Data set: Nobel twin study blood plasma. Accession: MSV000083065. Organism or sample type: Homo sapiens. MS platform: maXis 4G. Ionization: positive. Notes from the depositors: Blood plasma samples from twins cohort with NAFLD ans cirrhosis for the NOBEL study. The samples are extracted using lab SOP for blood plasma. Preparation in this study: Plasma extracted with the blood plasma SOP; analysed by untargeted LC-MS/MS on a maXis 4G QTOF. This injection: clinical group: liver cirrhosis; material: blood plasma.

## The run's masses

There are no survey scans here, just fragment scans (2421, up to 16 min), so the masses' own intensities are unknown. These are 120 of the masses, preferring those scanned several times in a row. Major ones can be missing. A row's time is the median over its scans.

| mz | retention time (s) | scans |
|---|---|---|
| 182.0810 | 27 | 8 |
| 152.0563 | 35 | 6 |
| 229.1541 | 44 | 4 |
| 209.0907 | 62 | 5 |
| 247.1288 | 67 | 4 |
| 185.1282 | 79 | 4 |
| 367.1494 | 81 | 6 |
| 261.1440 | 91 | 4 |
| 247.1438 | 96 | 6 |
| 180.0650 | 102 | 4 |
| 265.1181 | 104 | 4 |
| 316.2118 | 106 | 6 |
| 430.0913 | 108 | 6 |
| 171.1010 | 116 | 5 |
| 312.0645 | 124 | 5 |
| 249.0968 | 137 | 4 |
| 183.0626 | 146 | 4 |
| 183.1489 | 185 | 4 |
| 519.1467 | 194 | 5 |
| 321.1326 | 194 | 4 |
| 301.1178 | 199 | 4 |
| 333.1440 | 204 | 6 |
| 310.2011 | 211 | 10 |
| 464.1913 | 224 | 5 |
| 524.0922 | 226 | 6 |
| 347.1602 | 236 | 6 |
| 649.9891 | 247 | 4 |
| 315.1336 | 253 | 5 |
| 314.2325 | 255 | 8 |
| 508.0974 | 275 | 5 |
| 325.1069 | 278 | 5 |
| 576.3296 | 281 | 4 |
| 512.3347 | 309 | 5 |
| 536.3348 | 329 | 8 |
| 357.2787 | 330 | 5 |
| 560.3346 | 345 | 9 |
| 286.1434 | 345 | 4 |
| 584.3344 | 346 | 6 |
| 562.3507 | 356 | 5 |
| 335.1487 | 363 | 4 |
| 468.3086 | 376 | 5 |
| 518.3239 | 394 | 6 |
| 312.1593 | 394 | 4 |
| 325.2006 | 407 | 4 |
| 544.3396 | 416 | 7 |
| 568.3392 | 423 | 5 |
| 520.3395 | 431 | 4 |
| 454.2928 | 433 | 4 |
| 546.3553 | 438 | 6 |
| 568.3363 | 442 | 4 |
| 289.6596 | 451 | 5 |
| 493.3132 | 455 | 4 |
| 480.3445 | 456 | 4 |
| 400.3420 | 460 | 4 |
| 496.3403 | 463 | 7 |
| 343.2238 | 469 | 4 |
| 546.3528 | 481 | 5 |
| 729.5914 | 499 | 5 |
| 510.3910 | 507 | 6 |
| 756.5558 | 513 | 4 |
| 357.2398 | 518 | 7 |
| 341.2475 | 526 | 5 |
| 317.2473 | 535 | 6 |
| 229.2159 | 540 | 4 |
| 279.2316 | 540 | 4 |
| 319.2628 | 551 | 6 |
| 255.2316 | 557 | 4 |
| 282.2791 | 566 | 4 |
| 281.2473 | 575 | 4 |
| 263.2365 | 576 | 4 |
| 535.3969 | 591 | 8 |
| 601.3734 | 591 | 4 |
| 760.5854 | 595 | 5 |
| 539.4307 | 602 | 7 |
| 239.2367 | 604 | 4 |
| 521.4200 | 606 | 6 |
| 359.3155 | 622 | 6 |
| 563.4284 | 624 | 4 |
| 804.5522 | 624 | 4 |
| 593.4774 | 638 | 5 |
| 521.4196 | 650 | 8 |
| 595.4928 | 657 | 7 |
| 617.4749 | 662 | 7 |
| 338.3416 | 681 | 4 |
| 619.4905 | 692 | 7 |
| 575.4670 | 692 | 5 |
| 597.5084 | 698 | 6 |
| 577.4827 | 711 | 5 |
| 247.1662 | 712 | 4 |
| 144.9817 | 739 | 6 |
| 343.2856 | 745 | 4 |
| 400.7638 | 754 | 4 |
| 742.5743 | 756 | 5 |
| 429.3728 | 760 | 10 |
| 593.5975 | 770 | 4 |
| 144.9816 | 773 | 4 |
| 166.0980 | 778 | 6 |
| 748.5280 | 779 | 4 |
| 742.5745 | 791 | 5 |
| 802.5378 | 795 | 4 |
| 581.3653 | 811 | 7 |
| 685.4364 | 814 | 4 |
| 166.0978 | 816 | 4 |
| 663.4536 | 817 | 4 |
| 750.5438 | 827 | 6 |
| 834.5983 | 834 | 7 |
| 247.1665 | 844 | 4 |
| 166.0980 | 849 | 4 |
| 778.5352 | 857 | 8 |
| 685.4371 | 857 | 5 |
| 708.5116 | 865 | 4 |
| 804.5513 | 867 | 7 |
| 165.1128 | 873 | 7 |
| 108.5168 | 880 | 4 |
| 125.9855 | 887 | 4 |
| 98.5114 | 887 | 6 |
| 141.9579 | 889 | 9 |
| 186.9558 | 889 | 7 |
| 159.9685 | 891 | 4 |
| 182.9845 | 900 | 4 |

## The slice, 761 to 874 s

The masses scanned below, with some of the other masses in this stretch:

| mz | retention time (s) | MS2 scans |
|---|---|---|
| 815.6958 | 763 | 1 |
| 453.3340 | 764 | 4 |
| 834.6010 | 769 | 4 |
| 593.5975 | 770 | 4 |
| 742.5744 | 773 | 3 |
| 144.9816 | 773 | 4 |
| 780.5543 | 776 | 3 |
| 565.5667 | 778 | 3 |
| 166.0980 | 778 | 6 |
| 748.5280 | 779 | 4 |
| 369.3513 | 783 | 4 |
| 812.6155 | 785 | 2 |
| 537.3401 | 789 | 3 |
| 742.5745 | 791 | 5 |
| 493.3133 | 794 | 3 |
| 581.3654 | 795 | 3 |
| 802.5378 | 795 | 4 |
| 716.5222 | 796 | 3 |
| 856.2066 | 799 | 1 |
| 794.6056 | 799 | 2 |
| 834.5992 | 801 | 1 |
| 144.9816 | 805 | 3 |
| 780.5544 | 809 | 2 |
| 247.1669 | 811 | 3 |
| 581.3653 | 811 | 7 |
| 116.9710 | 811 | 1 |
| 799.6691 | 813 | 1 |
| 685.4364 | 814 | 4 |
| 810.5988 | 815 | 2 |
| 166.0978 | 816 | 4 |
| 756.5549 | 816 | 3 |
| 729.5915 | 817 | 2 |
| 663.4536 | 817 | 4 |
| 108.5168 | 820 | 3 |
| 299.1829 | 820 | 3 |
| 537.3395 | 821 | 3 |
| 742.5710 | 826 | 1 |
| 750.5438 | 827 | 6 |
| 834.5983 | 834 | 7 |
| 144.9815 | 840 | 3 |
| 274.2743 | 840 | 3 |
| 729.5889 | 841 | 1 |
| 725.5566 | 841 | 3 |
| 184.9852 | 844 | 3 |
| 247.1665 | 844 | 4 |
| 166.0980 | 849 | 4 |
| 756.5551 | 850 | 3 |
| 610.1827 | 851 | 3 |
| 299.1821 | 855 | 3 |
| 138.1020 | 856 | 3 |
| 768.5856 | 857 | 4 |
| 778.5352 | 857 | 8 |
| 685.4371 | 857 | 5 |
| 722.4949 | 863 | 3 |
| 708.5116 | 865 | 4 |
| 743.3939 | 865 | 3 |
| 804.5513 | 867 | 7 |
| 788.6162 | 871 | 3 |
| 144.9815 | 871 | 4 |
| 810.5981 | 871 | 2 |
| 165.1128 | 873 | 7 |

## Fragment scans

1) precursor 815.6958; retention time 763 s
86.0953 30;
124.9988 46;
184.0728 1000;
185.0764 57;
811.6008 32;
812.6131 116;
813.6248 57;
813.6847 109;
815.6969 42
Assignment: Level 3: SM 42:1;O2 | C47H95N2O6P | [M+H]+.
Fragment ions: 124.9988 C2H6O4P+; 184.0728 C5H15NO4P+; 815.6969 precursor

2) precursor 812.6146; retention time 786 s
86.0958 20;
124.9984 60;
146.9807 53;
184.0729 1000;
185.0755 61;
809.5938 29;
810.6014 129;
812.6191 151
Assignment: Lipid PC 38:3 (C46H86NO8P, [M+H]+); chains and positions are not fixed. A better scan would help confirm this.
Fragment ions: 124.9984 C2H6O4P+; 184.0729 C5H15NO4P+; 812.6191 precursor

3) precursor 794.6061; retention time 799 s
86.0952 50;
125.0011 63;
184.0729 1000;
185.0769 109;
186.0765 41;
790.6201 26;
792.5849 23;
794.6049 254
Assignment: Lipid: PC O-38:5 (C46H84NO7P, [M+H]+). Sum composition; the individual chains are not resolved.
Fragment ions: 86.0952 C5H12N+; 184.0729 C5H15NO4P+; 794.6049 precursor

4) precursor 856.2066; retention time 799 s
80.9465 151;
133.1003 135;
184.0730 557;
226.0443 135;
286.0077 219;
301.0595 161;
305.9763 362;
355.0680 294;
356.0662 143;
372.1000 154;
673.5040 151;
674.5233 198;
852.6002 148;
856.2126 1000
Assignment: Small ions: 133.1003 C10H13+.

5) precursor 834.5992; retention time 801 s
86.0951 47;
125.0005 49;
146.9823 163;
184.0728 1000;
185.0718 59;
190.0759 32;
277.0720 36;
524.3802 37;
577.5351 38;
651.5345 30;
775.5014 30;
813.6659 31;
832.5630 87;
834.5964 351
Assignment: Lipid PC 40:6 (C48H84NO8P, [M+H]+); chains and positions are not fixed.
Fragment ions: 86.0951 C5H12N+; 184.0728 C5H15NO4P+; 834.5964 precursor

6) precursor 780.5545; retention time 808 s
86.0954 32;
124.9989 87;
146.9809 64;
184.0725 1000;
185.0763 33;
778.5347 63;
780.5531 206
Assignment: Ion C44H79NO8P+, likely [M+H]+ of C44H78NO8P; structure open. Class: Glycerophospholipids.
Fragment ions: 124.9989 C2H6O4P+; 184.0725 C5H15NO4P+; 780.5531 precursor

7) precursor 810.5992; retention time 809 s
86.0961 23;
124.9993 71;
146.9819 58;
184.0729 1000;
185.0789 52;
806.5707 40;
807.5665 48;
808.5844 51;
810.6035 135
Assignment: Ion C46H85NO8P+, likely [M+H]+ of C46H84NO8P; structure open.
Fragment ions: 124.9993 C2H6O4P+; 184.0729 C5H15NO4P+; 810.6035 precursor

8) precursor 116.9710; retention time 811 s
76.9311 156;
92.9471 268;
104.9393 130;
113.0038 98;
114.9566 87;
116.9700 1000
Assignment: Likely inorganic or metal-containing ion.

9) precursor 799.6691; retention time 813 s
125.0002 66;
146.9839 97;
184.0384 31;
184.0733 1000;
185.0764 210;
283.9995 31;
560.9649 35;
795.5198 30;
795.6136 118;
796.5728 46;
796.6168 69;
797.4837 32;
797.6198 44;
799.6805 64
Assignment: Likely the lipid SM 41:2;O2 (C46H91N2O6P, [M+H]+).
Fragment ions: 125.0002 C2H6O4P+; 146.9839 C4H4O4P+; 184.0733 C5H15NO4P+

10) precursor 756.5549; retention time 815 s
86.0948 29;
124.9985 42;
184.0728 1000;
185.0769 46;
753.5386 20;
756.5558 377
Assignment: PC 34:3, C42H78NO8P, [M+H]+; phosphatidylcholine by its class-specific fragments.
Fragment ions: 124.9985 C2H6O4P+; 184.0728 C5H15NO4P+; 756.5558 precursor

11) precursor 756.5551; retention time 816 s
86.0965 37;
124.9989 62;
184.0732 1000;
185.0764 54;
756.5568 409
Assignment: Level 3: PC 34:3 | C42H78NO8P | [M+H]+.
Fragment ions: 124.9989 C2H6O4P+; 184.0732 C5H15NO4P+; 756.5568 precursor

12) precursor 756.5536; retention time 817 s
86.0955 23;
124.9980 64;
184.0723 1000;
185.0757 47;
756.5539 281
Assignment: phosphatidylcholine; PC 34:3; C42H78NO8P; [M+H]+.
Fragment ions: 184.0723 C5H15NO4P+; 756.5539 precursor

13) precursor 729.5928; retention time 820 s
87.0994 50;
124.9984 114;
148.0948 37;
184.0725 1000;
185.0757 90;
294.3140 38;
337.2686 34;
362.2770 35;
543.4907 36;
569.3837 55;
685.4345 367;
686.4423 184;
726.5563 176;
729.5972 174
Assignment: SM 36:2;O2, C41H81N2O6P, [M+H]+; sphingomyelin by its class-specific fragments. Only the total of carbons and double bonds is known.
Fragment ions: 184.0725 C5H15NO4P+

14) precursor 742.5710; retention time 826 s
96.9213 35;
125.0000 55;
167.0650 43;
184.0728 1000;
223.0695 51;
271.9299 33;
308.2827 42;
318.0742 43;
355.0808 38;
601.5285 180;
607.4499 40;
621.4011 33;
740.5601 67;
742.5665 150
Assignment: Level 3: PC O-34:3 | C42H80NO7P | [M+H]+. Only the total of carbons and double bonds is known.
Fragment ions: 125.0000 C2H6O4P+; 184.0728 C5H15NO4P+; 601.5285 C36H74O4P+

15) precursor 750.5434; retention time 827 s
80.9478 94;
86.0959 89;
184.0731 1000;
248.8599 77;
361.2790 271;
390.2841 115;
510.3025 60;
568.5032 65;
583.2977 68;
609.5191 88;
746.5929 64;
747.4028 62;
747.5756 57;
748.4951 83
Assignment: Tentative composition C43H77NO7P+. Class: Glycerophospholipids.
Fragment ions: 86.0959 C5H12N+; 184.0731 C5H15NO4P+

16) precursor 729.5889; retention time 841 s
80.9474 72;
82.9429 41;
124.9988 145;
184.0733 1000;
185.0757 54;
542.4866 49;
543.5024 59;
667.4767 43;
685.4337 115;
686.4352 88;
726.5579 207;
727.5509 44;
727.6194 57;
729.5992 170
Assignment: SM 36:2;O2, C41H81N2O6P, [M+H]+; sphingomyelin by its class-specific fragments.
Fragment ions: 124.9988 C2H6O4P+; 184.0733 C5H15NO4P+

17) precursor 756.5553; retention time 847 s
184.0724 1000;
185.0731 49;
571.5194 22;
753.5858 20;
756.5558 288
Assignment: Lipid: PC 34:3 (C42H78NO8P, [M+H]+).
Fragment ions: 184.0724 C5H15NO4P+; 756.5558 precursor

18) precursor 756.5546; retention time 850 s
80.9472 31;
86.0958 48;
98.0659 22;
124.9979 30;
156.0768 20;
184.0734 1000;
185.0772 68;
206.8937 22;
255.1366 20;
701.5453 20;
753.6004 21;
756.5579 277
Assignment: phosphatidylcholine; PC 34:3; C42H78NO8P; [M+H]+.
Fragment ions: 86.0958 C5H12N+; 184.0734 C5H15NO4P+; 756.5579 precursor

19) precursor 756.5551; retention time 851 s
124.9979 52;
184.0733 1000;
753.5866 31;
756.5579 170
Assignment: Fragments are those of a phosphatidylcholine. Mass fits PC 34:3, C42H78NO8P, as [M+H]+.
Fragment ions: 184.0733 C5H15NO4P+; 756.5579 precursor

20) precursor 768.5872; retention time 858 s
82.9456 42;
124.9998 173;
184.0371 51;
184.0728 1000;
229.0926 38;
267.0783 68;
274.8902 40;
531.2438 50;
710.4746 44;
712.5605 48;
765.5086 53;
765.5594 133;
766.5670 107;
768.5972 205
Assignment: ether phosphatidylcholine; PC O-36:4; C44H82NO7P; [M+H]+.
Fragment ions: 124.9998 C2H6O4P+; 184.0371 C4H11NO5P+; 184.0728 C5H15NO4P+; 712.5605 C41H79NO6P+ loss of C3H4O

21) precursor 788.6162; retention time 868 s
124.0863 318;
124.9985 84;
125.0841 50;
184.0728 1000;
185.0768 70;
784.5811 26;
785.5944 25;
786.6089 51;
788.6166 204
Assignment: [M+H]+ of PC 36:1, C44H86NO8P (rule-based lipid annotation).
Fragment ions: 124.9985 C2H6O4P+; 184.0728 C5H15NO4P+; 788.6166 precursor

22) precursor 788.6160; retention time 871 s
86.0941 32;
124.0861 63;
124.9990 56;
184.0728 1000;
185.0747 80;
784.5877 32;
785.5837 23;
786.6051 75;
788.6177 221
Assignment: Fragments are those of a phosphatidylcholine. Mass fits PC 36:1, C44H86NO8P, as [M+H]+. Sum composition; the individual chains are not resolved.
Fragment ions: 124.9990 C2H6O4P+; 184.0728 C5H15NO4P+; 788.6177 precursor

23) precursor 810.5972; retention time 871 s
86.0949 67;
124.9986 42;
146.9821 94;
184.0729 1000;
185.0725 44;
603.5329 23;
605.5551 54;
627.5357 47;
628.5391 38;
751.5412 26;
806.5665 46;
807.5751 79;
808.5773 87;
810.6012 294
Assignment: Comes out with scan 21, and the two masses fit one molecule, C44H86NO8P, as [M+H]+ there and [M+Na]+ here. That would make the ion C44H86NNaO8P+.

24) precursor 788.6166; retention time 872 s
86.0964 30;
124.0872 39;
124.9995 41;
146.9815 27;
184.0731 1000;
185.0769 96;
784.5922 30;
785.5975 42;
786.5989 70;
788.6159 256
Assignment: Ion C44H87NO8P+, likely [M+H]+ of C44H86NO8P; structure open. Class: Glycerophospholipids.
Fragment ions: 124.9995 C2H6O4P+; 184.0731 C5H15NO4P+; 788.6159 precursor

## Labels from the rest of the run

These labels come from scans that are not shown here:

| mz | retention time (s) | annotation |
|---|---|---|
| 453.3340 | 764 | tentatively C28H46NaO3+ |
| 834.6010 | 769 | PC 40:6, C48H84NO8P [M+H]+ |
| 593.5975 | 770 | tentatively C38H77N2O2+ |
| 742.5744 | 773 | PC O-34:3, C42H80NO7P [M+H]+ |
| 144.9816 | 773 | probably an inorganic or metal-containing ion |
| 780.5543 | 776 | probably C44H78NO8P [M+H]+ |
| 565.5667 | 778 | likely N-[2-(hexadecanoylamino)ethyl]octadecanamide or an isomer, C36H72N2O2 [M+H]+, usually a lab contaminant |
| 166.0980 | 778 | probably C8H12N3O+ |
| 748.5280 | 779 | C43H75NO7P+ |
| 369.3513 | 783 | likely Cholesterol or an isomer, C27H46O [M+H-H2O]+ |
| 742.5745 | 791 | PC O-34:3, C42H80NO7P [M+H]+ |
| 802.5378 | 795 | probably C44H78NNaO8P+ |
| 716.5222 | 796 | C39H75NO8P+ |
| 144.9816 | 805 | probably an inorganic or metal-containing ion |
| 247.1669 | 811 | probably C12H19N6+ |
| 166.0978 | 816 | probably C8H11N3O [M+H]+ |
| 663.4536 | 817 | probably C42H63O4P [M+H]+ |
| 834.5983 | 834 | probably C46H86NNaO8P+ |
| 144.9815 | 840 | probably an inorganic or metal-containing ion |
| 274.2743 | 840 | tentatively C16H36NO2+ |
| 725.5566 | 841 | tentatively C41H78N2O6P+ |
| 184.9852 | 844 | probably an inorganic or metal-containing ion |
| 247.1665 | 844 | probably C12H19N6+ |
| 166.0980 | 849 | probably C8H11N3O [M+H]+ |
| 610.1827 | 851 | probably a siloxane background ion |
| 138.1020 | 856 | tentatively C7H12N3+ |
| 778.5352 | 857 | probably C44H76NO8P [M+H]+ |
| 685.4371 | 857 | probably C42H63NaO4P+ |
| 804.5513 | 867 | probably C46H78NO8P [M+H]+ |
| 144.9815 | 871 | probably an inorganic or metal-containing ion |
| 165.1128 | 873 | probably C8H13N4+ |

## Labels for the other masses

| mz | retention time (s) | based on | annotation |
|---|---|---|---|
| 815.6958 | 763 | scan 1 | SM 42:1;O2, C47H95N2O6P [M+H]+ |
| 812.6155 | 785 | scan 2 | likely PC 38:3, C46H86NO8P [M+H]+ |
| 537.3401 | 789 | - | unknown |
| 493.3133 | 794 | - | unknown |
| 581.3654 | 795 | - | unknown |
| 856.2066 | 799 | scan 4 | unknown |
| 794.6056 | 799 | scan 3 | PC O-38:5, C46H84NO7P [M+H]+ |
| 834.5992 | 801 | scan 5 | PC 40:6, C48H84NO8P [M+H]+ |
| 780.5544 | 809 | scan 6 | probably C44H78NO8P [M+H]+ |
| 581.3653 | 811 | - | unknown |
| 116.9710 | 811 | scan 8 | probably an inorganic or metal-containing ion |
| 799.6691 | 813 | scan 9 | likely SM 41:2;O2, C46H91N2O6P [M+H]+ |
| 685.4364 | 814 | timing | probably [M+Na]+ of the molecule that gives 663.4536 (C42H63O4P) |
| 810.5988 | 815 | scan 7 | probably C46H84NO8P [M+H]+ |
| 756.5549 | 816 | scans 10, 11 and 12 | PC 34:3, C42H78NO8P [M+H]+ |
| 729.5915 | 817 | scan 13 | SM 36:2;O2, C41H81N2O6P [M+H]+ |
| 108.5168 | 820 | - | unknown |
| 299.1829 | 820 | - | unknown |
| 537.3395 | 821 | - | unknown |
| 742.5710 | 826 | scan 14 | PC O-34:3, C42H80NO7P [M+H]+ |
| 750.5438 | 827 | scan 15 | tentatively C43H77NO7P+ |
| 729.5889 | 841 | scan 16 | SM 36:2;O2, C41H81N2O6P [M+H]+ |
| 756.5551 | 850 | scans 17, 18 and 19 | PC 34:3, C42H78NO8P [M+H]+ |
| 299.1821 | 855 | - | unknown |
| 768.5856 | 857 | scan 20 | PC O-36:4, C44H82NO7P [M+H]+ |
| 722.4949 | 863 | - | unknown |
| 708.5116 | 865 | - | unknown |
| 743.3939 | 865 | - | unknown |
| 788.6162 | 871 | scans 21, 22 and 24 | PC 36:1, C44H86NO8P [M+H]+ |
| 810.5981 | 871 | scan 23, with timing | probably [M+Na]+ of the molecule that gives 788.6162 (PC 36:1) |

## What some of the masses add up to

- At 817 s, 2 masses probably come from one molecule, C42H63O4P: 663.4536 [M+H]+ and 685.4364 [M+Na]+.
- At 871 s, 2 masses probably come from one molecule, PC 36:1 (C44H86NO8P): 788.6162 [M+H]+ and 810.5981 [M+Na]+.